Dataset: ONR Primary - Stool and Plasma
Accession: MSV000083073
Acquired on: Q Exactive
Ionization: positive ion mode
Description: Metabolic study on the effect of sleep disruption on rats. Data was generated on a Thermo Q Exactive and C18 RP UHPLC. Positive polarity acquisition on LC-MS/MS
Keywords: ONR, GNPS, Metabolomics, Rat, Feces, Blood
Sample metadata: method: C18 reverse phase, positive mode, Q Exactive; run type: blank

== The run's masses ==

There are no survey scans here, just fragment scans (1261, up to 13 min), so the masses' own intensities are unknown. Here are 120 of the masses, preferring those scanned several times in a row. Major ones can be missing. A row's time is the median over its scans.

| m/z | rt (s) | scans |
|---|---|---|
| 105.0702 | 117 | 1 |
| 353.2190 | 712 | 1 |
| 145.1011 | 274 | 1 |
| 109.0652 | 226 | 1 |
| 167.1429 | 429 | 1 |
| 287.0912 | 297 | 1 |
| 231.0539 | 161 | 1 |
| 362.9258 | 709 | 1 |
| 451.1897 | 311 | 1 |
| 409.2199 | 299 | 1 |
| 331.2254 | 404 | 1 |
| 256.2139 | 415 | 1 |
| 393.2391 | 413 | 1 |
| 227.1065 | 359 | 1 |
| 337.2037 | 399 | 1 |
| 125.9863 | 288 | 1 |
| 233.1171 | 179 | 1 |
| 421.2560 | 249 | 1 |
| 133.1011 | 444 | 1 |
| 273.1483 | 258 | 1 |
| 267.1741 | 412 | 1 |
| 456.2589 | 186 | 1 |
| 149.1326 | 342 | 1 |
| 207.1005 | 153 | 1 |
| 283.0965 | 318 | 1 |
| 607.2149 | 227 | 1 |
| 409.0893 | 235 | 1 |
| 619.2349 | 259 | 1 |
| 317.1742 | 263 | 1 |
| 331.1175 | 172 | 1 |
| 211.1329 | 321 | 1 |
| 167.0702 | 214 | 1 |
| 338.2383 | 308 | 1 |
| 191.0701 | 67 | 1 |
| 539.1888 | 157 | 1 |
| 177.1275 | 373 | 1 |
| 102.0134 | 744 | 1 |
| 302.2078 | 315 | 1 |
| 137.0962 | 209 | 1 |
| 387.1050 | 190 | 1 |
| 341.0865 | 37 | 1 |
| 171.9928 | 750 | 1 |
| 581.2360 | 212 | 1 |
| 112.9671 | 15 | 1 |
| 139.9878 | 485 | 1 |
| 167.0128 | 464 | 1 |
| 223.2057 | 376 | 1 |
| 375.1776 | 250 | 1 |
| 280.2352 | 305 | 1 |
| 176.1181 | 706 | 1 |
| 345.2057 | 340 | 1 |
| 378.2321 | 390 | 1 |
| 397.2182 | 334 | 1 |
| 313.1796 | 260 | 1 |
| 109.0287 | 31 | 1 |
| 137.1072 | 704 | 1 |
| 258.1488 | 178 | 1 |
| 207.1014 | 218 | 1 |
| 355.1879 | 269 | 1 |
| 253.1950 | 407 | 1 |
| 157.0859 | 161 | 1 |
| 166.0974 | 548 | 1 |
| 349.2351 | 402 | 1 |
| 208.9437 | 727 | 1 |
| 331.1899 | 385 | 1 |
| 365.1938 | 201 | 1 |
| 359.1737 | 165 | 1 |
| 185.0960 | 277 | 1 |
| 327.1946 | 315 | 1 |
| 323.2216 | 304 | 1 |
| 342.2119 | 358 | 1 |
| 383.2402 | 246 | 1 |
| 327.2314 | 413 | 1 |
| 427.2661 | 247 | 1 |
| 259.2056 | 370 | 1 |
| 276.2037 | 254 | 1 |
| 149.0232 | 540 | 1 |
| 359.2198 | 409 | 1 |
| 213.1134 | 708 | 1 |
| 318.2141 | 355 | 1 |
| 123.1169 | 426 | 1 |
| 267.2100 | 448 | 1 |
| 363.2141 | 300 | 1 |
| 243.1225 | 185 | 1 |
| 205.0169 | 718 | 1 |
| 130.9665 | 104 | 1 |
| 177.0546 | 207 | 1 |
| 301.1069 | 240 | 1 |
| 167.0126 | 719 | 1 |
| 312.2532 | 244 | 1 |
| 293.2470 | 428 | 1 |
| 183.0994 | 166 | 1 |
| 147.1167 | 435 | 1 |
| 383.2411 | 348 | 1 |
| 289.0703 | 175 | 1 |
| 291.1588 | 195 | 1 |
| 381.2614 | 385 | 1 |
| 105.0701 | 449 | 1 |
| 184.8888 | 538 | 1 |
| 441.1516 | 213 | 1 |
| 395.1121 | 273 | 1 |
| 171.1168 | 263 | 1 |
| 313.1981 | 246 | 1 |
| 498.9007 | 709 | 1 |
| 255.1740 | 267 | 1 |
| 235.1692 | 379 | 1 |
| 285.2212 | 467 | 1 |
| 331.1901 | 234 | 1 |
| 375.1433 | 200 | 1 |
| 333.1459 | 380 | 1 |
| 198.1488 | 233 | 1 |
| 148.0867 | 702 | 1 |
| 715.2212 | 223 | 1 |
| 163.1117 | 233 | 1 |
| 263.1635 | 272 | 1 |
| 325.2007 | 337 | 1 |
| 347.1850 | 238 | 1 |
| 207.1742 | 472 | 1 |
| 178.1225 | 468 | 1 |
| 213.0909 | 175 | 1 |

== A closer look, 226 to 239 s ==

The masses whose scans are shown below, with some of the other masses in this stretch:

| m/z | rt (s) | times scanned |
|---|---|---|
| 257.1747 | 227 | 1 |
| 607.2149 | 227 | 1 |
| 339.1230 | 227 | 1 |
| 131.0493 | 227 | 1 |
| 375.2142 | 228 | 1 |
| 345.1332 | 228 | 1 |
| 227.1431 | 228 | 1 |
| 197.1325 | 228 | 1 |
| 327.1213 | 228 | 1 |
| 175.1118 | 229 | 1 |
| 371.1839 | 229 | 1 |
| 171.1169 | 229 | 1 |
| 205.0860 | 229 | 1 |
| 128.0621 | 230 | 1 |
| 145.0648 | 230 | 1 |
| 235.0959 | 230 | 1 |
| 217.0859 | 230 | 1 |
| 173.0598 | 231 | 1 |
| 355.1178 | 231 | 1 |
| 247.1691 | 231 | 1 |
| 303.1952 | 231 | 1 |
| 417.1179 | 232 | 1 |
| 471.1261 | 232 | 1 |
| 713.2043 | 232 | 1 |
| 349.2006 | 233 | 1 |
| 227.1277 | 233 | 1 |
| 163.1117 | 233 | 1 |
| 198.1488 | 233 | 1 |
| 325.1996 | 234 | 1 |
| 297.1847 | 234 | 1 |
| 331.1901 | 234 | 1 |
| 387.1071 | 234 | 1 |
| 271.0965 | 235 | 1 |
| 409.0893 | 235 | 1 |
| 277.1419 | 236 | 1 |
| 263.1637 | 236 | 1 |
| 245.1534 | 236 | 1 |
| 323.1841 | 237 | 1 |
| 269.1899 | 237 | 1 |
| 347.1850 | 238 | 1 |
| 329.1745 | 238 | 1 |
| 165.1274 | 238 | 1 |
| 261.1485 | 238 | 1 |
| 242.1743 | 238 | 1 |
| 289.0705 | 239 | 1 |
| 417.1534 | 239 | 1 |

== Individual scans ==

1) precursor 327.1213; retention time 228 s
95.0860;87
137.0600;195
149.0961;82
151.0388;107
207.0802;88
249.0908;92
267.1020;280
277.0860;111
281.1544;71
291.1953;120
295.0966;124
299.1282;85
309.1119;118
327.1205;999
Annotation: Mass differences fit H2O to 309.1119, CO to 299.1282, CH4O to 295.0966, C2H4O2 to 267.1020. Low-mass fragments fit 149.0961 C10H13O+, 95.0860 C7H11+.

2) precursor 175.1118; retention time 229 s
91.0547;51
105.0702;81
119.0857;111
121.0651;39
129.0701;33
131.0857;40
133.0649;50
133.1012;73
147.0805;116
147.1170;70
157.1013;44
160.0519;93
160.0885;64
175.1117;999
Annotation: Ion formula C12H15O+; adduct and structure open.

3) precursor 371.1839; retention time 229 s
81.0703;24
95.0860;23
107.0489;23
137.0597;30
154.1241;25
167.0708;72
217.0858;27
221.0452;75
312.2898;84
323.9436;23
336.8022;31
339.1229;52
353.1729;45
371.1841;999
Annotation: Ion formula probably C20H28NaO5+. A better scan would help confirm this.

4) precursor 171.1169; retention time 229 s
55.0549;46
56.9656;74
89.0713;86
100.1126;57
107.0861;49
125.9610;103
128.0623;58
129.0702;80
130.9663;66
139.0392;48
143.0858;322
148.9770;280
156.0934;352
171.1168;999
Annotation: Ion formula C13H15+; adduct and structure open.

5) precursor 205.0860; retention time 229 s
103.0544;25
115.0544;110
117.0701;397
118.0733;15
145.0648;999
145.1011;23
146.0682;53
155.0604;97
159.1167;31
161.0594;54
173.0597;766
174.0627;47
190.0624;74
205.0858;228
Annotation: Ion formula C12H13O3+; adduct and structure open.

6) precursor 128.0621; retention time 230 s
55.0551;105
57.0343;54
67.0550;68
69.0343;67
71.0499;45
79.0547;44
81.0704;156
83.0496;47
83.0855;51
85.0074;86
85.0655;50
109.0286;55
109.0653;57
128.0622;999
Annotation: Not annotated.

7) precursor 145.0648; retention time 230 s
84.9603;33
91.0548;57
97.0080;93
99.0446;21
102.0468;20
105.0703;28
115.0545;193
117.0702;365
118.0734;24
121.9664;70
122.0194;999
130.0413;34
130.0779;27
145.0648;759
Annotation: Ion formula C10H9O+; adduct and structure open. May be an in-source fragment.

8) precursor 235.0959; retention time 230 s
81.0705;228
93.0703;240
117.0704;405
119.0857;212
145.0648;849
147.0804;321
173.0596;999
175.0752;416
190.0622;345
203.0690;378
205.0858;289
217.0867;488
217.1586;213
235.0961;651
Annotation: Ion formula C13H15O4+; adduct and structure open.

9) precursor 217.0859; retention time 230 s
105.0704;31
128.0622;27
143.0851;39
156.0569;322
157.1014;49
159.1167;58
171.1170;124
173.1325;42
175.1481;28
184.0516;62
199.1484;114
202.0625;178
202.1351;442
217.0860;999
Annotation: Ion formula C13H13O3+; adduct and structure open.

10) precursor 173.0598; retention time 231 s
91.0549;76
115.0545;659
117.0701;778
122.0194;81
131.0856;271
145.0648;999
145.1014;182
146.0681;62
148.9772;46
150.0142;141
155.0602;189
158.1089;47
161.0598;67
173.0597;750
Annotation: Ion formula C11H9O2+; adduct and structure open.
Possible structures for C11H8O2 [M+H]+ (probability): Menadione, CC1=CC(=O)c2ccccc2C1=O, p=0.07 | 8-methylnaphthalene-1,2-dione, Cc1cccc2c1C(=O)C(=O)C=C2, p=0.05 | 6-methylnaphthalene-1,2-dione, Cc1ccc2c(c1)C=CC(=O)C2=O, p=0.03 | not listed, p=0.85

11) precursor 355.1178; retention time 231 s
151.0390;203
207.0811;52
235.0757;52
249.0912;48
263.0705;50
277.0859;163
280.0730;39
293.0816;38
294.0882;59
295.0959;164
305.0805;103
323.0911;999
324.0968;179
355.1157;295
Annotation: Ion formula C20H19O6+; adduct and structure open.

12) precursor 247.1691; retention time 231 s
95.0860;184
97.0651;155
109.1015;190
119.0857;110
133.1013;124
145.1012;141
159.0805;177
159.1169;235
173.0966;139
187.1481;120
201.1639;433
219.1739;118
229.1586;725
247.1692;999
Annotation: Ion formula C16H23O2+; adduct and structure open.

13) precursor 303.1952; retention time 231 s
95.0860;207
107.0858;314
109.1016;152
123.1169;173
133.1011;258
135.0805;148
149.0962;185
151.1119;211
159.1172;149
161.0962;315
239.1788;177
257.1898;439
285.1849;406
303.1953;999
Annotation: Ion formula C19H27O3+; adduct and structure open.

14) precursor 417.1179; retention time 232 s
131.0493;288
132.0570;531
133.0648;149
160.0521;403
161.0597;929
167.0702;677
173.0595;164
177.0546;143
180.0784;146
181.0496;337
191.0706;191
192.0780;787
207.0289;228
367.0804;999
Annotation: Ion formula C21H21O9+; adduct and structure open.

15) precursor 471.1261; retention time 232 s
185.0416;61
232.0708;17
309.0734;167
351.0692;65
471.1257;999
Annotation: Ion C22H24NaO10+, likely [M+Na]+ of C22H24O10; structure open.

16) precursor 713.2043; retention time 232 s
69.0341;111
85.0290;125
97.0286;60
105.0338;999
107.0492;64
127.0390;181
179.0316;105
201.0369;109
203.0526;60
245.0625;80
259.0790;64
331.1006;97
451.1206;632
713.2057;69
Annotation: Low-mass fragments fit 127.0390 C6H7O3+, 107.0492 C7H7O+, 97.0286 C5H5O2+, 85.0290 C4H5O2+, 69.0341 C4H5O+.

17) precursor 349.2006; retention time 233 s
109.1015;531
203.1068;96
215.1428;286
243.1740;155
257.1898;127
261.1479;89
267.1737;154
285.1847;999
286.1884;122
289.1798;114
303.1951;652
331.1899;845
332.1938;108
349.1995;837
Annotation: Mass differences fit H2O to 331.1899, CH2O2 to 303.1951, C2H4O2 to 289.1798, CH2O2 + H2O to 285.1847. Low-mass fragments fit 109.1015 C8H13+.

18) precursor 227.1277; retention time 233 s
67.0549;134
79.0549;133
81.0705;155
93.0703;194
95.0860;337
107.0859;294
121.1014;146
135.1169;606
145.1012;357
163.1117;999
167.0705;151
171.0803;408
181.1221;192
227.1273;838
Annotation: Ion C12H19O4+, likely [M+H]+ of C12H18O4; structure open.

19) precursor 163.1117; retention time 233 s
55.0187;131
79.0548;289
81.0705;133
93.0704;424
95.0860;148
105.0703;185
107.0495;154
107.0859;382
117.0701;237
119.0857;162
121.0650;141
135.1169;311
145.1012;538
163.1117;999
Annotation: Level 3: related to the [M+H-2H2O]+ ion of Dihydrojasmonic Acid, CCCCCC1C(=O)CCC1CC(=O)O, with -CH2 (-14.0157 Da). 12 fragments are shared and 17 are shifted. That gives C11H15O+. The formula is firmer than the structure.

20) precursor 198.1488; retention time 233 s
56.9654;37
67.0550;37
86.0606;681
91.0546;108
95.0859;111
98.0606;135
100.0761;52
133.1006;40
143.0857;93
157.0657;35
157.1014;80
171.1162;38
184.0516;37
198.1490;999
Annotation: Ion formula C11H20NO2+; adduct and structure open. A better scan would help confirm this.

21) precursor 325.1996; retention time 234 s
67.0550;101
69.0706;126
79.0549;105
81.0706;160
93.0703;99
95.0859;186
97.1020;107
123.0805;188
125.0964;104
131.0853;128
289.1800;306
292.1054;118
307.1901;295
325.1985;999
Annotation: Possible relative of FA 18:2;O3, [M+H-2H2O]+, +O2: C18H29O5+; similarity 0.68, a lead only. Mass differences fit H2O to 307.1901, 2 H2O to 289.1800. Low-mass fragments fit 131.0853 C10H11+, 123.0805 C8H11O+, 97.1020 C7H13+, 95.0859 C7H11+, 81.0706 C6H9+.

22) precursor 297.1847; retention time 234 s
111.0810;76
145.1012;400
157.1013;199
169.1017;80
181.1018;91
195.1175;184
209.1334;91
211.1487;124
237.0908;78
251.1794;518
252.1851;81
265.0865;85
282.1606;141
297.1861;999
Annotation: Ion formula C20H25O2+; adduct and structure open.

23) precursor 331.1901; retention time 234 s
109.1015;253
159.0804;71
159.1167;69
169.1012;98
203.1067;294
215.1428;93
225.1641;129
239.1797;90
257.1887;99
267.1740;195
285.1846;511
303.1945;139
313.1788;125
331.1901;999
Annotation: Ion C20H27O4+, likely [M+H]+ of C20H26O4; structure open.
Possible structures for C20H26O4 [M+H]+ (probability): 15-Hydroxy-7-oxodehydroabietic acid, CC(C)(O)c1ccc2c(c1)C(=O)CC1C(C)(C(=O)O)CCCC21C, p=0.09 | C=C1C(=O)C23CCC4C(C)(C(=O)O)CCCC4(C)C2=CCC1(O)C3, p=0.04 | not listed, p=0.87

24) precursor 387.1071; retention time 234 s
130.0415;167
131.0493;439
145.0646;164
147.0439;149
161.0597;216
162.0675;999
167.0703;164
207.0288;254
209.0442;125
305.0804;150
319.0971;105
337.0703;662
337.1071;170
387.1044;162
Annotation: Tentatively Cleomiscosin B, COc1cc(C2Oc3c(c(OC)cc4ccc(=O)oc34)OC2CO)ccc1O or a related isomer (C20H18O8, [M+H]+).
Possible structures for C20H18O8 [M+H]+ (probability): Cleomiscosin B, COc1cc(C2Oc3c(c(OC)cc4ccc(=O)oc34)OC2CO)ccc1O, p=0.15 | Cleomiscosin A, COc1cc(C2Oc3c(OC)cc4ccc(=O)oc4c3OC2CO)ccc1O, p=0.10 | not listed, p=0.75

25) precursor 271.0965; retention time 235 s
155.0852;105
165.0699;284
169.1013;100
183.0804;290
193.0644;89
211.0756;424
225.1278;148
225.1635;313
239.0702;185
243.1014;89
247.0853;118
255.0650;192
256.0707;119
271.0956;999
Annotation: Ion C16H15O4+, likely [M+H]+ of C16H14O4; structure open.
Possible structures for C16H14O4 [M+H]+ (probability): Pterolinus B, COc1cc2oc(-c3ccc(O)cc3)c(C)c2cc1O, p=0.18 | 4-[(E)-2-(1,3-benzodioxol-5-yl)ethenyl]-2-methoxyphenol, COc1cc(C=Cc2ccc3c(c2)OCO3)ccc1O, p=0.08 | Dalbergione, 4-Methoxy-4'-Hydroxy-, C=CC(C1=CC(=O)C(OC)=CC1=O)c1ccc(O)cc1, p=0.04 | not listed, p=0.70

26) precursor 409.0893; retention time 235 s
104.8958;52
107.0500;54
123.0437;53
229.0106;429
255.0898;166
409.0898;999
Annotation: Comes out with scan 24, and together they fit one molecule, C20H18O8, as [M+H]+ there and [M+Na]+ here. That would make the ion C20H18NaO8+.

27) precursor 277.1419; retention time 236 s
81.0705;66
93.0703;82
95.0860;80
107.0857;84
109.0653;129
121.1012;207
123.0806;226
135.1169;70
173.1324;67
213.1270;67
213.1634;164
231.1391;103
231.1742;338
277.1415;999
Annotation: Ion C14H22NaO4+, likely [M+Na]+ of C14H22O4; structure open.

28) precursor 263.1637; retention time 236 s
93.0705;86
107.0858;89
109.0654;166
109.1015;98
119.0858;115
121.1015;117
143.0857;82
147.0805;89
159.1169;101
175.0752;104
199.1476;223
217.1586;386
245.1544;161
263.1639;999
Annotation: Ion formula C16H23O3+; adduct and structure open.

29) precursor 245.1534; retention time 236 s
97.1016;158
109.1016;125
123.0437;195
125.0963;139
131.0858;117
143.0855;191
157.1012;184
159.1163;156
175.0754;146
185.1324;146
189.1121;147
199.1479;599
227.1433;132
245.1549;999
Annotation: Ion formula C16H21O2+; adduct and structure open.
Possible structures (probability): Fenestrel, CCC1C(c2ccccc2)=CCC(C(=O)O)C1C as [M+H]+, p=0.12 | C=C1CCCC2(C)CC3OC(=O)C4(CC4)C3CC12O as [M+H-H2O]+, p=0.04 | not listed, p=0.84

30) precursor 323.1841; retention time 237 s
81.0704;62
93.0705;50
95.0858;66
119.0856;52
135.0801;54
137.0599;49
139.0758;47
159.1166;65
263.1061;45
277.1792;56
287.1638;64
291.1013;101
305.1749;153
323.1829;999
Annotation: Mass differences fit H2O to 305.1749, 2 H2O to 287.1638, CH2O2 to 277.1792. Low-mass fragments fit 139.0758 C8H11O2+, 119.0856 C9H11+, 95.0858 C7H11+, 93.0705 C7H9+, 81.0704 C6H9+.

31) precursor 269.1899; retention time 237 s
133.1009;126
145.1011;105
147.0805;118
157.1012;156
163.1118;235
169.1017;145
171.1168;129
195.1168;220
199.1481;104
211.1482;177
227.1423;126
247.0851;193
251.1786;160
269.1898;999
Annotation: Ion formula C19H25O+; adduct and structure open.

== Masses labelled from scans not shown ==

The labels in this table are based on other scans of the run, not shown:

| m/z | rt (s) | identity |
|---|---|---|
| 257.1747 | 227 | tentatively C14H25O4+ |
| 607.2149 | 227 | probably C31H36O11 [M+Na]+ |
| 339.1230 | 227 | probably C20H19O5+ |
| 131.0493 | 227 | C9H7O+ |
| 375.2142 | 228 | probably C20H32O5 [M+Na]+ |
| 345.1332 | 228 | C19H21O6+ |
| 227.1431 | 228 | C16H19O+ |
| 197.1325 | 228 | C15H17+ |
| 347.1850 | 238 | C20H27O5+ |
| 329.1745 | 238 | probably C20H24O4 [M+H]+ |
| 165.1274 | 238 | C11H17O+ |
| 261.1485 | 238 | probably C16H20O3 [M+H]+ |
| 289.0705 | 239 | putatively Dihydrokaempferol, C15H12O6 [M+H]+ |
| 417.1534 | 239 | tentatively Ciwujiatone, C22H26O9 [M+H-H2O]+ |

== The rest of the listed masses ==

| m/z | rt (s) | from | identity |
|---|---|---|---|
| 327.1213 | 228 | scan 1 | unassigned |
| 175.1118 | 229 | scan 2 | C12H15O+, in a PEG-type series, so probably a contaminant |
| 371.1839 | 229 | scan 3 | tentatively C20H28NaO5+ |
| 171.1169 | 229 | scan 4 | C13H15+ |
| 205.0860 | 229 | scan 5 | C12H13O3+ |
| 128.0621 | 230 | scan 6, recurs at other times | unassigned (perhaps background, or a peak's tail) |
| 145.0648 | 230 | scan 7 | probably C10H9O+ |
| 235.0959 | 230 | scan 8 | C13H15O4+ |
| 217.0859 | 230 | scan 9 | probably C13H13O3+ |
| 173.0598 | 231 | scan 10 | C11H9O2+ |
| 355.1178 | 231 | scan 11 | C20H19O6+ |
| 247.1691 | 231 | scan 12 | C16H23O2+ |
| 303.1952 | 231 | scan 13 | C19H27O3+ |
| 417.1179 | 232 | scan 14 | C21H21O9+ |
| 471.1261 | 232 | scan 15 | probably C22H24O10 [M+Na]+ |
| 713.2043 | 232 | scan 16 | unassigned |
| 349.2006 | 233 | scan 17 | unassigned |
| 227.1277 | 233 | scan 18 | probably C12H18O4 [M+H]+ |
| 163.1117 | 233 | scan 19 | C11H15O+ |
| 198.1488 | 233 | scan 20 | probably C11H20NO2+ |
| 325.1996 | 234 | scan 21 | unassigned |
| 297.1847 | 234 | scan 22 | C20H25O2+ |
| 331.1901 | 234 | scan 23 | probably C20H26O4 [M+H]+ |
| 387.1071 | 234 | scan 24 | tentatively Cleomiscosin B or an isomer, C20H18O8 [M+H]+ |
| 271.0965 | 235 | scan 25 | probably C16H14O4 [M+H]+ |
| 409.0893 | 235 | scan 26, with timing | probably [M+Na]+ of the molecule that gives 387.1071 (tentatively Cleomiscosin B or an isomer) |
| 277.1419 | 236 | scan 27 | probably C14H22O4 [M+Na]+ |
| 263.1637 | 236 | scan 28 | C16H23O3+, in a PEG-type series, so probably a contaminant |
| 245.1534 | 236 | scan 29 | C16H21O2+ |
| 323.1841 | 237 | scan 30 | unassigned |
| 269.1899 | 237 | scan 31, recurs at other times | C19H25O+ (perhaps background, or a peak's tail) |
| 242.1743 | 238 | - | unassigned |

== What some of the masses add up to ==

- At 234 s, 2 masses probably come from one molecule, tentatively Cleomiscosin B or an isomer (C20H18O8): 387.1071 [M+H]+ and 409.0893 [M+Na]+.